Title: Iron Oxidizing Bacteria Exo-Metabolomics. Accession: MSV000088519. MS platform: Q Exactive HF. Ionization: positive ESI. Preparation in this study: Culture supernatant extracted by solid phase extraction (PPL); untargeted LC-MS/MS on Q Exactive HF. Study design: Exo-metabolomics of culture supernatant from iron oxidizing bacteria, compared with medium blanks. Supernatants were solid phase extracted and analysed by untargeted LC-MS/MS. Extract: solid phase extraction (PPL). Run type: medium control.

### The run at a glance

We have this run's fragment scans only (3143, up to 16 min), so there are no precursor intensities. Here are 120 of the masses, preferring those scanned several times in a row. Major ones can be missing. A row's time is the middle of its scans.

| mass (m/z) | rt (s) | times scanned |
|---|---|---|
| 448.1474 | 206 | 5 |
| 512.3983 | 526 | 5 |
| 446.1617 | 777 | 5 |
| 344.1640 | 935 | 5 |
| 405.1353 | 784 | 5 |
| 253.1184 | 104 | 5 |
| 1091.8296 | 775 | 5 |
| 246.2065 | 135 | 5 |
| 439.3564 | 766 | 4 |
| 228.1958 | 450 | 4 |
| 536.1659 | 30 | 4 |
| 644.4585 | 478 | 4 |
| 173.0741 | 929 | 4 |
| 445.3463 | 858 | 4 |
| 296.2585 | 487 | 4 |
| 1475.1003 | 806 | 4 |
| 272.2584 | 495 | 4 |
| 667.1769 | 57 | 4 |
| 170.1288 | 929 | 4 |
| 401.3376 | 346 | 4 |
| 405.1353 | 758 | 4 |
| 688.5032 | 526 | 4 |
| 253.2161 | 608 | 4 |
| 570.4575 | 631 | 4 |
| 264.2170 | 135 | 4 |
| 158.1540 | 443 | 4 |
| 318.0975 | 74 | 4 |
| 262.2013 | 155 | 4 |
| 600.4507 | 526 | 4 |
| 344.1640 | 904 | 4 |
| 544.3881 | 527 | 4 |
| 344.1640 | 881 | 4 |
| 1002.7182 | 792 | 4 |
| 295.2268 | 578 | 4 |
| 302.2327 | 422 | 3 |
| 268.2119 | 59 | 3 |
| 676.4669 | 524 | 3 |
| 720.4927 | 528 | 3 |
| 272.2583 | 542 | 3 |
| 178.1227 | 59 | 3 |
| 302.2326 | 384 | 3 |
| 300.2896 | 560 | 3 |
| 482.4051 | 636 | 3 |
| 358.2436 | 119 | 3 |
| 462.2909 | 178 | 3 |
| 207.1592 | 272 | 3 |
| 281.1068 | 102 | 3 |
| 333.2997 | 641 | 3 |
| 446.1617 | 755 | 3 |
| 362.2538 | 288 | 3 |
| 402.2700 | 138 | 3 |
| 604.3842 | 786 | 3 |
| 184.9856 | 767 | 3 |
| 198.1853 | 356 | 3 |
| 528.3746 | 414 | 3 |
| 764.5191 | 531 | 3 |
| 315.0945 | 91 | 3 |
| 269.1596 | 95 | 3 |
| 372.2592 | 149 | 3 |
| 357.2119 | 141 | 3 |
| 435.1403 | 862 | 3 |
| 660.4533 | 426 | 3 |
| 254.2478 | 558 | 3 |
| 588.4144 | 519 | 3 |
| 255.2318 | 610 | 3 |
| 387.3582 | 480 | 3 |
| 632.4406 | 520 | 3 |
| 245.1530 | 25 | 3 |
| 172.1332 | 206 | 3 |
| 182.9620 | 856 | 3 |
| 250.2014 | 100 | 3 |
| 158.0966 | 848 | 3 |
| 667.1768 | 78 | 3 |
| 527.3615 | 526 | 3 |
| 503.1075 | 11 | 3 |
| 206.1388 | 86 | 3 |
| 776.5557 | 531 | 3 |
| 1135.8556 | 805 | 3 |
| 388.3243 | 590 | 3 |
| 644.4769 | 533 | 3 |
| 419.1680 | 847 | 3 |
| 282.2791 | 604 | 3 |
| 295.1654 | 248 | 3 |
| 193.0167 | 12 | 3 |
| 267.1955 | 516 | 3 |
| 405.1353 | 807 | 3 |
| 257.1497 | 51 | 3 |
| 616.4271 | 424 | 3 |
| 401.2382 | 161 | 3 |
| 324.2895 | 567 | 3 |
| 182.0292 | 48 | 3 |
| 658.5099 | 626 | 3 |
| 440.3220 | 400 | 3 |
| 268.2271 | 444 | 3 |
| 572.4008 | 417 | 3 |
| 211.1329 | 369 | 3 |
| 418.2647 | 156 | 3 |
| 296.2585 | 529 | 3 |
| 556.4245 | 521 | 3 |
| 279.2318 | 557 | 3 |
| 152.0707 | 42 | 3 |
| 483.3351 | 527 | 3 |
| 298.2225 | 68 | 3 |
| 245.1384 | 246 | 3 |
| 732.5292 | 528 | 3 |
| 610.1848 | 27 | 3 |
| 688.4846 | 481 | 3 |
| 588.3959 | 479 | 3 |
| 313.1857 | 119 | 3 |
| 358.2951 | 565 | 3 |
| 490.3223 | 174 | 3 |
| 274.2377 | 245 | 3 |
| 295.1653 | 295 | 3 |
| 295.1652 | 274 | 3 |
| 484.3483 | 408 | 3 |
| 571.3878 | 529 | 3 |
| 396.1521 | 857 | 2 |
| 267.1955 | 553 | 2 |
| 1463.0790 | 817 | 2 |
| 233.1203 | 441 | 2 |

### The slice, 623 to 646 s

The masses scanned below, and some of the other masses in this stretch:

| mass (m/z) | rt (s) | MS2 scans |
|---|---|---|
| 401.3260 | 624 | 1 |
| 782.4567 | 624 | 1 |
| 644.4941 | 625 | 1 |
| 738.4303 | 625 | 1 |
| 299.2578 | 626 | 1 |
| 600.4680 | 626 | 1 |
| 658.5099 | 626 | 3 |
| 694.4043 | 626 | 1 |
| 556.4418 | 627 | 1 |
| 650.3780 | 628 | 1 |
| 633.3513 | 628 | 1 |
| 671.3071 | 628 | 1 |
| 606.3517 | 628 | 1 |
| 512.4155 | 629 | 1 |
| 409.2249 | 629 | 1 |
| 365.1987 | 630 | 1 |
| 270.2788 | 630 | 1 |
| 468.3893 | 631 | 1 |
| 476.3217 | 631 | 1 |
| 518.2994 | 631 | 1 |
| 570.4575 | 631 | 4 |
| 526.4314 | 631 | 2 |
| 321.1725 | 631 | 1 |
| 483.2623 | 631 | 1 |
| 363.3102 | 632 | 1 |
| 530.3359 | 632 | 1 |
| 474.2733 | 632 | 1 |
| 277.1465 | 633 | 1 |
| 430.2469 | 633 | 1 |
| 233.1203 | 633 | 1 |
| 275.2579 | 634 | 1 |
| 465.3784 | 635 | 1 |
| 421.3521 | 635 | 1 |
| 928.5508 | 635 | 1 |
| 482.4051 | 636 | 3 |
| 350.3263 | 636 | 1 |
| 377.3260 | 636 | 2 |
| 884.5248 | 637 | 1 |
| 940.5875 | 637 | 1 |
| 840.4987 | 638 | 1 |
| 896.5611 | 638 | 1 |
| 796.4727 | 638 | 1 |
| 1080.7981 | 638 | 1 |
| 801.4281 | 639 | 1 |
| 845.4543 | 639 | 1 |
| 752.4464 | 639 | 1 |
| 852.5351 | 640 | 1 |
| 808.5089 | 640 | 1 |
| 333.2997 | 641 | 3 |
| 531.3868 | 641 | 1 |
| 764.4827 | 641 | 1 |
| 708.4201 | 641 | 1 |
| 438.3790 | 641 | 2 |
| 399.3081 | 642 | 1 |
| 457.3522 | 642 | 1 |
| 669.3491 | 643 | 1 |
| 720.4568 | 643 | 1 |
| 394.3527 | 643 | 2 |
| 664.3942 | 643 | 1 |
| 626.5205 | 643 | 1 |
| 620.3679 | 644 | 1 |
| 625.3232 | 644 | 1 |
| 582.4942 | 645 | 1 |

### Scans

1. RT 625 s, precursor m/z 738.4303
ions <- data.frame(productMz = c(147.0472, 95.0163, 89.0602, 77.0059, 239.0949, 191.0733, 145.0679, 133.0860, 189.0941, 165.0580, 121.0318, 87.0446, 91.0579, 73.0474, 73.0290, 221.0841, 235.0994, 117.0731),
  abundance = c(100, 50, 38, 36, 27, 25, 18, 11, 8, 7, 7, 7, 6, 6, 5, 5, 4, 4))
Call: Fragments with one fitting formula: 133.0860 C6H13O3+, 89.0602 C4H9O2+, 87.0446 C4H7O2+.

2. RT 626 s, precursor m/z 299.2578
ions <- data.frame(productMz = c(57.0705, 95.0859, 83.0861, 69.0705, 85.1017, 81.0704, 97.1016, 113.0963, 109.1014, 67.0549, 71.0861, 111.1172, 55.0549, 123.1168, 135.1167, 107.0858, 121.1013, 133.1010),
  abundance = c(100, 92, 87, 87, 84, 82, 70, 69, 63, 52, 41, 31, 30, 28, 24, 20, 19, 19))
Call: Composition C18H35O3+; not identified further.
Annotated peaks: 135.1167: C10H15+; 133.1010: C10H13+; 123.1168: C9H15+; 121.1013: C9H13+; 113.0963: C7H13O+; 111.1172: C8H15+; 109.1014: C8H13+; 107.0858: C8H11+; 97.1016: C7H13+; 95.0859: C7H11+; 85.1017: C6H13+; 83.0861: C6H11+; 81.0704: C6H9+; 71.0861: C5H11+; 69.0705: C5H9+; 67.0549: C5H7+; 57.0705: C4H9+; 55.0549: C4H7+

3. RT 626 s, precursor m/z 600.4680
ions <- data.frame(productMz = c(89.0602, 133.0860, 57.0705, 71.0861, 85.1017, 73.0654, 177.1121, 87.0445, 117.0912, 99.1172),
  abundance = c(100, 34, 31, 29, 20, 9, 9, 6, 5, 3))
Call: [M+NH4]+, C30H62O10, C(CCCC)CCCCCCCOCCOCCOCCOCCOCCOCCOCCOCCOCCO, Polidocanol [level 2] Branching and double-bond position are not determined by this spectrum.
Annotated peaks: 177.1121: C8H17O4+; 133.0860: C6H13O3+; 117.0912: C6H13O2+; 99.1172: C7H15+; 89.0602: C4H9O2+; 87.0445: C4H7O2+; 85.1017: C6H13+; 73.0654: C4H9O+; 71.0861: C5H11+; 57.0705: C4H9+

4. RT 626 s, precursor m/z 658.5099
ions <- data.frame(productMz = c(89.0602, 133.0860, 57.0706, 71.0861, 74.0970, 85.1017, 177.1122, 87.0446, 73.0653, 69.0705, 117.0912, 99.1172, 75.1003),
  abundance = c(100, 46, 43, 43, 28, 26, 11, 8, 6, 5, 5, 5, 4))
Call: Composition C33H72NO11+; not identified further.
Annotated peaks: 177.1122: C8H17O4+; 133.0860: C6H13O3+; 117.0912: C6H13O2+; 99.1172: C7H15+; 89.0602: C4H9O2+; 87.0446: C4H7O2+; 85.1017: C6H13+; 73.0653: C4H9O+; 71.0861: C5H11+; 69.0705: C5H9+; 57.0706: C4H9+

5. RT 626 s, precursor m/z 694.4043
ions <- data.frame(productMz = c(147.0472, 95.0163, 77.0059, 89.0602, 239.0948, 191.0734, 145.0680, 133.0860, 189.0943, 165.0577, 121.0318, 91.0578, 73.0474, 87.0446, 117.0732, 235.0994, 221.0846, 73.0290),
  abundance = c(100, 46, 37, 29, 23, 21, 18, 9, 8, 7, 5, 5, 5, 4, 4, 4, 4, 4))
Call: Fragments with one fitting formula: 133.0860 C6H13O3+, 89.0602 C4H9O2+.

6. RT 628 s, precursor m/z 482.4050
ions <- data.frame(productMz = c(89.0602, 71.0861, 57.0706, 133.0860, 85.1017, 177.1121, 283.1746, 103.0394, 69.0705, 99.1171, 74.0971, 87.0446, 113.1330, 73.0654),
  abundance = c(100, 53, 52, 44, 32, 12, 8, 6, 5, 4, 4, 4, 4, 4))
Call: C25H56NO7+; most likely C25H52O7 as [M+NH4]+. No structure assigned. Likely class: Organooxygen compounds.
Annotated peaks: 103.0394: C4H7O3+; 99.1171: C7H15+; 85.1017: C6H13+; 71.0861: C5H11+; 69.0705: C5H9+; 57.0706: C4H9+

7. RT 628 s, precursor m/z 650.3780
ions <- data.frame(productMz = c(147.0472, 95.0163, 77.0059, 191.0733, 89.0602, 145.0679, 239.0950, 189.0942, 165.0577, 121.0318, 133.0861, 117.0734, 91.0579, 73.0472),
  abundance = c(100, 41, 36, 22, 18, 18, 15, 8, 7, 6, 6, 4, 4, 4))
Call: Fragments with one fitting formula: 133.0861 C6H13O3+, 89.0602 C4H9O2+.

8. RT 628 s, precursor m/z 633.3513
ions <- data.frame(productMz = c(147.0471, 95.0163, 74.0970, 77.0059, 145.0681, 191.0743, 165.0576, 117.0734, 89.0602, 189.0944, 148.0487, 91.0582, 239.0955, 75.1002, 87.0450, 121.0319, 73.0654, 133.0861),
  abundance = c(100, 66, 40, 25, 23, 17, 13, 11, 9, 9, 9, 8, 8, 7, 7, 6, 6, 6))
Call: Fragments with one fitting formula: 133.0861 C6H13O3+, 89.0602 C4H9O2+, 74.0970 C4H12N+, 73.0654 C4H9O+.

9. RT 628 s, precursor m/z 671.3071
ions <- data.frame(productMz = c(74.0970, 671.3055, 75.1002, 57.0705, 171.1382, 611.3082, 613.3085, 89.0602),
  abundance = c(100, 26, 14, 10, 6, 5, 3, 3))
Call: Fragments with one fitting formula: 171.1382 C10H19O2+, 74.0970 C4H12N+, 57.0705 C4H9+.

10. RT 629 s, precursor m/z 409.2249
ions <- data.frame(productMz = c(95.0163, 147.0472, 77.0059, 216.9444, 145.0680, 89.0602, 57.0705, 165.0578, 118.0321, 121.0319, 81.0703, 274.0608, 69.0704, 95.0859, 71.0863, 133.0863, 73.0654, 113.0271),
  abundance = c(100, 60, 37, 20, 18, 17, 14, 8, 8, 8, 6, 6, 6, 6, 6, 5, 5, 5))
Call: Fragments with one fitting formula: 133.0863 C6H13O3+, 95.0859 C7H11+, 89.0602 C4H9O2+, 81.0703 C6H9+, 73.0654 C4H9O+, 69.0704 C5H9+, 57.0705 C4H9+.

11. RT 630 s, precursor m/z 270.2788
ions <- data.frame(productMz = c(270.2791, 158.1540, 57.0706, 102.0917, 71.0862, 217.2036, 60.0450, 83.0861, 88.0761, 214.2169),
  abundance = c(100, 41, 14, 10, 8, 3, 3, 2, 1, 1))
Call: C17H36NO+; most likely C17H35NO as [M+H]+. No structure assigned.
Annotated peaks: 270.2791: C17H36NO+ (precursor); 158.1540: C9H20NO+; 102.0917: C5H12NO+; 71.0862: C5H11+; 60.0450: C2H6NO+; 57.0706: C4H9+
Possible structures for C17H35NO [M+H]+ (probability): N-(2-ethylhexyl)-3,5,5-trimethylhexanamide, CCCCC(CC)CNC(=O)CC(C)CC(C)(C)C 0.15; CCCCCCCCNC(=O)CC(C)CC(C)(C)C (in silico) 0.03; not listed 0.82

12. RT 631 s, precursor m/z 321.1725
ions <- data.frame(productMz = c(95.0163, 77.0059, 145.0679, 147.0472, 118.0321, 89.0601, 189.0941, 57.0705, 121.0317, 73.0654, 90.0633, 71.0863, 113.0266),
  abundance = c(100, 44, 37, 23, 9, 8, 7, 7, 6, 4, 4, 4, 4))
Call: Fragments with one fitting formula: 89.0601 C4H9O2+, 57.0705 C4H9+.

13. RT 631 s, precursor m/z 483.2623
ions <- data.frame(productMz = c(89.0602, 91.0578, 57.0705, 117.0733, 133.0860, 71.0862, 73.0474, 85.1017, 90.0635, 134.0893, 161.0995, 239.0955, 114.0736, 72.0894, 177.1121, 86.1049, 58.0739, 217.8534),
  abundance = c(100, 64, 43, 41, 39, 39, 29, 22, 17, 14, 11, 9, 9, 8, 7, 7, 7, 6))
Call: Candidate ion formulas, none certain: C22H43O9S+ 0.12. Fragments with one fitting formula: 133.0860 C6H13O3+, 89.0602 C4H9O2+, 85.1017 C6H13+, 71.0862 C5H11+, 57.0705 C4H9+.

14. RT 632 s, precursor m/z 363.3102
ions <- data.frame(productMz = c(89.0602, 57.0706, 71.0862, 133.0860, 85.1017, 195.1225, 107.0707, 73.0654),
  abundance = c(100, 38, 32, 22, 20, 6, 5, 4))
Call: Putatively 3,6,9,12-Tetraoxatetracosan-1-ol (C20H42O5, [M+H]+): CCCCCCCCCCCCOCCOCCOCCOCCO Chain, branch and double-bond positions are not determined.
Annotated peaks: 195.1225: C8H19O5+; 107.0707: C4H11O3+; 85.1017: C6H13+; 73.0654: C4H9O+; 71.0862: C5H11+; 57.0706: C4H9+

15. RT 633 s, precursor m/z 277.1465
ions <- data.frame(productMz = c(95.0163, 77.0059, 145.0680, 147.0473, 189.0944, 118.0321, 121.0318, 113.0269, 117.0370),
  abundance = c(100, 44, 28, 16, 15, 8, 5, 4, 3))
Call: Candidate ion formulas, none certain: C13H25O4S+ 0.29.

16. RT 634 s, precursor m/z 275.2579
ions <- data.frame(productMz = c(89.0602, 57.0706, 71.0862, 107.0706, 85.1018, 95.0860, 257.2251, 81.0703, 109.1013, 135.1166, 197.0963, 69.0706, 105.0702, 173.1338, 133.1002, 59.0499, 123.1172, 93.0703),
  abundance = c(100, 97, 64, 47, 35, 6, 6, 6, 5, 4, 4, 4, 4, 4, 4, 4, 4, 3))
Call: Likely 2-(2-dodecoxyethoxy)ethanol, CCCCCCCCCCCCOCCOCCO or a close isomer (C16H34O3, [M+H]+).
Annotated peaks: 135.1166: C10H15+; 109.1013: C8H13+; 107.0706: C4H11O3+; 95.0860: C7H11+; 85.1018: C6H13+; 81.0703: C6H9+; 71.0862: C5H11+; 69.0706: C5H9+; 57.0706: C4H9+

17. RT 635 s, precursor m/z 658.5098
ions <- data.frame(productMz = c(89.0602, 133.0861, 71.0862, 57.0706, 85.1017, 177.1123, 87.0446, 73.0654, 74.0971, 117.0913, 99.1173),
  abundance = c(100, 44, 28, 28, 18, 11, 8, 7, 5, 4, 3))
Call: Tentatively C13-Alcohol-10-ethoxylate, CCCCCCCCCCCCCOCCOCCOCCOCCOCCOCCOCCOCCOCCOCCO or a related isomer (C33H68O11, [M+NH4]+). Likely class: Organooxygen compounds.
Annotated peaks: 177.1123: C8H17O4+; 133.0861: C6H13O3+; 117.0913: C6H13O2+; 89.0602: C4H9O2+; 87.0446: C4H7O2+; 85.1017: C6H13+; 73.0654: C4H9O+; 71.0862: C5H11+; 57.0706: C4H9+
Possible structures for C33H68O11 [M+NH4]+ (probability): C13-Alcohol-10-ethoxylate, CCCCCCCCCCCCCOCCOCCOCCOCCOCCOCCOCCOCCOCCOCCO 0.38; CC(C)CCCCCCCCCCOCCOCCOCCOCCOCCOCCOCCOCCOCCOCCO 0.04; not listed 0.58

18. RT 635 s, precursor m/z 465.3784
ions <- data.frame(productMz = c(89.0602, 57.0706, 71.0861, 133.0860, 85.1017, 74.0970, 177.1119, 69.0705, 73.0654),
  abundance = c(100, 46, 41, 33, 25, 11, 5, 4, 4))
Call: Comes out with scan 6, and together they fit one molecule, C25H52O7, as [M+NH4]+ there and [M+H]+ here. The ion is then C25H53O7+.
Annotated peaks: 85.1017: C6H13+; 71.0861: C5H11+; 69.0705: C5H9+; 57.0706: C4H9+

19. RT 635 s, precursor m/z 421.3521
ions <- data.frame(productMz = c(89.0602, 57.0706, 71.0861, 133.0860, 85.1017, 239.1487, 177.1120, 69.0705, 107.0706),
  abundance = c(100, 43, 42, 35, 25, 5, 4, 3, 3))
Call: C23H49O6+; most likely C23H48O6 as [M+H]+. No structure assigned. Likely class: Organooxygen compounds.
Annotated peaks: 85.1017: C6H13+; 71.0861: C5H11+; 57.0706: C4H9+
Possible structures for C23H48O6 [M+H]+ (probability): 2-[2-[2-[2-(2-tridecoxyethoxy)ethoxy]ethoxy]ethoxy]ethanol, CCCCCCCCCCCCCOCCOCCOCCOCCOCCO 0.48; not listed 0.52

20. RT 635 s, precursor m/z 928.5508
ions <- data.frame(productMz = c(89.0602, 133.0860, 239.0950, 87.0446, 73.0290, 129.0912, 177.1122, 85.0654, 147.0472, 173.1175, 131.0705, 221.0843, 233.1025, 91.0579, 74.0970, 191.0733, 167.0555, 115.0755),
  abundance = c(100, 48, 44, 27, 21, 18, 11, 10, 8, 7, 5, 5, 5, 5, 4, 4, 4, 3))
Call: Fragments with one fitting formula: 173.1175 C9H17O3+, 133.0860 C6H13O3+, 131.0705 C6H11O3+, 129.0912 C7H13O2+, 89.0602 C4H9O2+, 87.0446 C4H7O2+, 85.0654 C5H9O+, 73.0290 C3H5O2+.

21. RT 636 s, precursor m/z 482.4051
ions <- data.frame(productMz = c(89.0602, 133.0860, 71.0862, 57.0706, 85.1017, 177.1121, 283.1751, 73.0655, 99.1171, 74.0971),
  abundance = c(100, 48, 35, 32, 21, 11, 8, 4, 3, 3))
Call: C25H56NO7+; most likely C25H52O7 as [M+NH4]+. No structure assigned.
Annotated peaks: 283.1751: C12H27O7+; 85.1017: C6H13+; 71.0862: C5H11+; 57.0706: C4H9+

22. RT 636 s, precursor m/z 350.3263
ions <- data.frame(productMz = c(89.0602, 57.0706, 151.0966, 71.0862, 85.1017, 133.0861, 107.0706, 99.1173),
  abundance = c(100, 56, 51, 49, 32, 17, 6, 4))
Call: Tentatively 2-[2-(2-tridecoxyethoxy)ethoxy]ethanol, CCCCCCCCCCCCCOCCOCCOCCO or a related isomer (C19H40O4, [M+NH4]+).
Annotated peaks: 151.0966: C6H15O4+; 107.0706: C4H11O3+; 85.1017: C6H13+; 71.0862: C5H11+; 57.0706: C4H9+

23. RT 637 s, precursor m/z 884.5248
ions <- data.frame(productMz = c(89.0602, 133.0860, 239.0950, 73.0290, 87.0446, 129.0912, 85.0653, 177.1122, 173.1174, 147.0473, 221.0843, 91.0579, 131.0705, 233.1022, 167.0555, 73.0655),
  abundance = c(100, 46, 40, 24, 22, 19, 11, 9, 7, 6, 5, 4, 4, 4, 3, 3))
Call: Fragments with one fitting formula: 173.1174 C9H17O3+, 133.0860 C6H13O3+, 129.0912 C7H13O2+, 89.0602 C4H9O2+, 87.0446 C4H7O2+, 85.0653 C5H9O+, 73.0290 C3H5O2+.

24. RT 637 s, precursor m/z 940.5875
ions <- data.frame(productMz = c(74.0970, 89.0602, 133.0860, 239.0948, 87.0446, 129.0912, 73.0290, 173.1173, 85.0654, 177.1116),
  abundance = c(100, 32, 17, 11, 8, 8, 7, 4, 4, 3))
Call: Fragments with one fitting formula: 133.0860 C6H13O3+, 129.0912 C7H13O2+, 89.0602 C4H9O2+, 87.0446 C4H7O2+, 74.0970 C4H12N+, 73.0290 C3H5O2+.

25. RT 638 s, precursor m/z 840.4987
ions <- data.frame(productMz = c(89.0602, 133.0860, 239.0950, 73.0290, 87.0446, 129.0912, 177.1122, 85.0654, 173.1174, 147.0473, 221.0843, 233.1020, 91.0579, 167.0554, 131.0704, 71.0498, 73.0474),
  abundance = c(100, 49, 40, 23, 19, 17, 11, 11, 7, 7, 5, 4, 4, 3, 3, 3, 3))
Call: Fragments with one fitting formula: 173.1174 C9H17O3+, 133.0860 C6H13O3+, 129.0912 C7H13O2+, 89.0602 C4H9O2+, 87.0446 C4H7O2+, 85.0654 C5H9O+, 73.0290 C3H5O2+.

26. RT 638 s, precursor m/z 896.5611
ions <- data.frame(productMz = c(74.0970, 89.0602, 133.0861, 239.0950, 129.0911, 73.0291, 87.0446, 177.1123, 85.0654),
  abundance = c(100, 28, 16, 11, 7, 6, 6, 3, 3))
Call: Fragments with one fitting formula: 133.0861 C6H13O3+, 129.0911 C7H13O2+, 89.0602 C4H9O2+, 87.0446 C4H7O2+, 74.0970 C4H12N+, 73.0291 C3H5O2+.

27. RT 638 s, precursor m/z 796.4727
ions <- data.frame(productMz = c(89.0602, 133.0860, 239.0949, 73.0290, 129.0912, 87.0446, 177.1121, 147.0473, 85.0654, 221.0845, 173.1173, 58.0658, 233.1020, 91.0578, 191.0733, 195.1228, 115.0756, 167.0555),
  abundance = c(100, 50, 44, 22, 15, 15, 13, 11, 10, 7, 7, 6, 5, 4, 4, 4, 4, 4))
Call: Fragments with one fitting formula: 133.0860 C6H13O3+, 129.0912 C7H13O2+, 89.0602 C4H9O2+, 87.0446 C4H7O2+, 85.0654 C5H9O+, 73.0290 C3H5O2+.

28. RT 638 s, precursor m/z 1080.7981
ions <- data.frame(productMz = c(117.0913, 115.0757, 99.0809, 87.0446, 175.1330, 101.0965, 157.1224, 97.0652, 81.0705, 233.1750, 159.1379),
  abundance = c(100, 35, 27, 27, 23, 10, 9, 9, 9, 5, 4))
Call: [M+NH4]+ of C54H110O19; best candidate, uncertain: CC(O)COC(C)COC(C)COC(C)COC(C)COC(C)COC(C)COC(C)COC(C)COC(C)COC(C)COC(C)COC(C)COC(C)COC(C)COC(C)COC(C)COC(C)CO. Likely class: Organooxygen compounds.
Annotated peaks: 233.1750: C12H25O4+; 175.1330: C9H19O3+; 157.1224: C9H17O2+; 117.0913: C6H13O2+; 115.0757: C6H11O2+; 101.0965: C6H13O+; 99.0809: C6H11O+; 97.0652: C6H9O+; 87.0446: C4H7O2+; 81.0705: C6H9+
Possible structures for C54H110O19 [M+NH4]+ (probability): CC(O)COC(C)COC(C)COC(C)COC(C)COC(C)COC(C)COC(C)COC(C)COC(C)COC(C)COC(C)COC(C)COC(C)COC(C)COC(C)COC(C)COC(C)CO 0.64; not listed 0.36

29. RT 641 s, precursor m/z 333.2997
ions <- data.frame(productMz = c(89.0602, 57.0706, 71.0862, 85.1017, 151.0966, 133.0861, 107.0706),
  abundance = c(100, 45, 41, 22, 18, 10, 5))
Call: Comes out with scan 22, and the two masses fit one molecule, C19H40O4, as [M+NH4]+ there and [M+H]+ here. Tentatively 2-[2-(2-tridecoxyethoxy)ethoxy]ethanol, CCCCCCCCCCCCCOCCOCCOCCO or a related isomer (C19H40O4, [M+H]+).
Annotated peaks: 151.0966: C6H15O4+; 107.0706: C4H11O3+; 85.1017: C6H13+; 71.0862: C5H11+; 57.0706: C4H9+

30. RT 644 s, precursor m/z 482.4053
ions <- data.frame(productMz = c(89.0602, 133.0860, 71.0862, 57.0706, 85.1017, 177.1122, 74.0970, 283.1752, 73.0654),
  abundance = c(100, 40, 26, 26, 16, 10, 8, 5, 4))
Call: C25H56NO7+; most likely C25H52O7 as [M+NH4]+. No structure assigned.
Annotated peaks: 283.1752: C12H27O7+; 85.1017: C6H13+; 73.0654: C4H9O+; 71.0862: C5H11+; 57.0706: C4H9+

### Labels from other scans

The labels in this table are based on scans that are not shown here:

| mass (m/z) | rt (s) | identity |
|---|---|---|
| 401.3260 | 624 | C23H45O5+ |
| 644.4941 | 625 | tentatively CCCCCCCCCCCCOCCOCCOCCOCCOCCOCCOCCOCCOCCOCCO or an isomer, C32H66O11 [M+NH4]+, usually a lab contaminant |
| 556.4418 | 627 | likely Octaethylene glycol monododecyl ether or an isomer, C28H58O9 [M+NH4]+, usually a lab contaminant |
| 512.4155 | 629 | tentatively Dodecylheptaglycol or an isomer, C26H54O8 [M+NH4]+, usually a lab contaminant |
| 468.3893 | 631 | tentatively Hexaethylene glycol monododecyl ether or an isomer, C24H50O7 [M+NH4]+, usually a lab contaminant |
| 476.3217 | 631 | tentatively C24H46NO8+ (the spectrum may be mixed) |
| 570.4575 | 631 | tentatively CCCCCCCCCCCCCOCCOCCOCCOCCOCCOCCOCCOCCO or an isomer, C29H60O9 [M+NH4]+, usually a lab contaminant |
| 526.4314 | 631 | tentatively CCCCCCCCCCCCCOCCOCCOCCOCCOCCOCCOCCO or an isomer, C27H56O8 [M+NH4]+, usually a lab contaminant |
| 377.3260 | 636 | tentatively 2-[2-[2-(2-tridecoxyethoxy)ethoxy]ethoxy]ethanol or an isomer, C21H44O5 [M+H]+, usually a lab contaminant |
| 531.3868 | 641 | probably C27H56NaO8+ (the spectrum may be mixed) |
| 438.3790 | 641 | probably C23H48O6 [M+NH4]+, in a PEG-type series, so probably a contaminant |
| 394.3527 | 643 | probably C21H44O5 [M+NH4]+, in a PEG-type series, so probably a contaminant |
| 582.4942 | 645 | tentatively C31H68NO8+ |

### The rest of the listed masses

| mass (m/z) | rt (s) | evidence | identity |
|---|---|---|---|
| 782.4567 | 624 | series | likely an ethoxylated polymer, one of a series with steps of C2H4O |
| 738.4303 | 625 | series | likely an ethoxylated polymer, one of a series with steps of C2H4O |
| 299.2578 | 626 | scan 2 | C18H35O3+ |
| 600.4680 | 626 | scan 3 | putatively Polidocanol or an isomer, C30H62O10 [M+NH4]+, usually a lab contaminant |
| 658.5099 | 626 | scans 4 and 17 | tentatively C13-Alcohol-10-ethoxylate or an isomer, C33H68O11 [M+NH4]+, usually a lab contaminant |
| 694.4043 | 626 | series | likely an ethoxylated polymer, one of a series with steps of C2H4O |
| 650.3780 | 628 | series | likely an ethoxylated polymer, one of a series with steps of C2H4O |
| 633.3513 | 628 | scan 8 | unknown |
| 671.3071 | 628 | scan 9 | unknown |
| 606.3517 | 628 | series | likely an ethoxylated polymer, one of a series with steps of C2H4O |
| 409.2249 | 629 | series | likely an ethoxylated polymer, one of a series with steps of C2H4O |
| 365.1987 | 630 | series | likely an ethoxylated polymer, one of a series with steps of C2H4O |
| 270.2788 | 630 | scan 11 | probably C17H35NO [M+H]+ |
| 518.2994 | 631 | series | likely an ethoxylated polymer, one of a series with steps of C2H4O |
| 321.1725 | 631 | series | likely an ethoxylated polymer, one of a series with steps of C2H4O |
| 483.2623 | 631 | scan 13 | unknown |
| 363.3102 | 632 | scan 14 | putatively 3,6,9,12-Tetraoxatetracosan-1-ol or an isomer, C20H42O5 [M+H]+, usually a lab contaminant |
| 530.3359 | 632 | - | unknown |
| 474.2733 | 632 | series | likely an ethoxylated polymer, one of a series with steps of C2H4O |
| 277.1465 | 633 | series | likely an ethoxylated polymer, one of a series with steps of C2H4O |
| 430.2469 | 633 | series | likely an ethoxylated polymer, one of a series with steps of C2H4O |
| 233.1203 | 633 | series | likely an ethoxylated polymer, one of a series with steps of C2H4O |
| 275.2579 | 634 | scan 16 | likely 2-(2-dodecoxyethoxy)ethanol or an isomer, C16H34O3 [M+H]+, usually a lab contaminant |
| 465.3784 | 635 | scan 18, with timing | probably [M+H]+ of the molecule that gives 482.4051 (C25H52O7), in a PEG-type series, so probably a contaminant |
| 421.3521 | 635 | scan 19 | probably C23H48O6 [M+H]+ |
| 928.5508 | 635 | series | likely an ethoxylated polymer, one of a series with steps of C2H4O |
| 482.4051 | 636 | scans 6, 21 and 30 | probably C25H52O7 [M+NH4]+, in a PEG-type series, so probably a contaminant |
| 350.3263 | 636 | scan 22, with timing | probably [M+NH4]+ of the molecule that gives 333.2997 (tentatively 2-[2-(2-tridecoxyethoxy)ethoxy]ethanol or an isomer), usually a lab contaminant |
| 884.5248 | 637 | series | likely an ethoxylated polymer, one of a series with steps of C2H4O |
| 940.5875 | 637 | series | likely an ethoxylated polymer, one of a series with steps of C2H4O |
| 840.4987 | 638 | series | likely an ethoxylated polymer, one of a series with steps of C2H4O |
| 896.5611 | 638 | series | likely an ethoxylated polymer, one of a series with steps of C2H4O |
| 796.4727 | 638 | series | likely an ethoxylated polymer, one of a series with steps of C2H4O |
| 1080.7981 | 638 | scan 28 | tentatively CC(O)COC(C)COC(C)COC(C)COC(C)COC(C)COC(C)COC(C)COC(C)COC(C)COC(C)COC(C)COC(C)COC(C)COC(C)COC(C)COC(C)COC(C)CO, C54H110O19 [M+NH4]+, usually a lab contaminant |
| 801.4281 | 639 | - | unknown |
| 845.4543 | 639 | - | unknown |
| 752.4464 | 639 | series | likely an ethoxylated polymer, one of a series with steps of C2H4O |
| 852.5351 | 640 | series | likely an ethoxylated polymer, one of a series with steps of C2H4O |
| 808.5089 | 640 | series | likely an ethoxylated polymer, one of a series with steps of C2H4O |
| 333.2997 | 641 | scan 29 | tentatively 2-[2-(2-tridecoxyethoxy)ethoxy]ethanol or an isomer, C19H40O4 [M+H]+, usually a lab contaminant |
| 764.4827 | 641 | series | likely an ethoxylated polymer, one of a series with steps of C2H4O |
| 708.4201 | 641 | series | likely an ethoxylated polymer, one of a series with steps of C2H4O |
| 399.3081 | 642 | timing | probably [M+Na]+ of the molecule that gives 394.3527 (C21H44O5), in a PEG-type series, so probably a contaminant |
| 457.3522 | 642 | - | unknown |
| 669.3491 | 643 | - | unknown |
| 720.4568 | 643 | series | likely an ethoxylated polymer, one of a series with steps of C2H4O |
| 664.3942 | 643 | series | likely an ethoxylated polymer, one of a series with steps of C2H4O |
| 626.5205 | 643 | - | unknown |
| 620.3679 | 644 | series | likely an ethoxylated polymer, one of a series with steps of C2H4O |
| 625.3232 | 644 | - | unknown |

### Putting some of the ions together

- At 636 s, 2 masses probably come from one molecule, C25H52O7, in a PEG-type series, so probably a contaminant: 482.4051 [M+NH4]+ and 465.3784 [M+H]+.
- At 641 s, 2 masses probably come from one molecule, tentatively 2-[2-(2-tridecoxyethoxy)ethoxy]ethanol or an isomer (C19H40O4), usually a lab contaminant: 333.2997 [M+H]+ and 350.3263 [M+NH4]+.
- At 643 s, 2 masses probably come from one molecule, C21H44O5, in a PEG-type series, so probably a contaminant: 394.3527 [M+NH4]+ and 399.3081 [M+Na]+.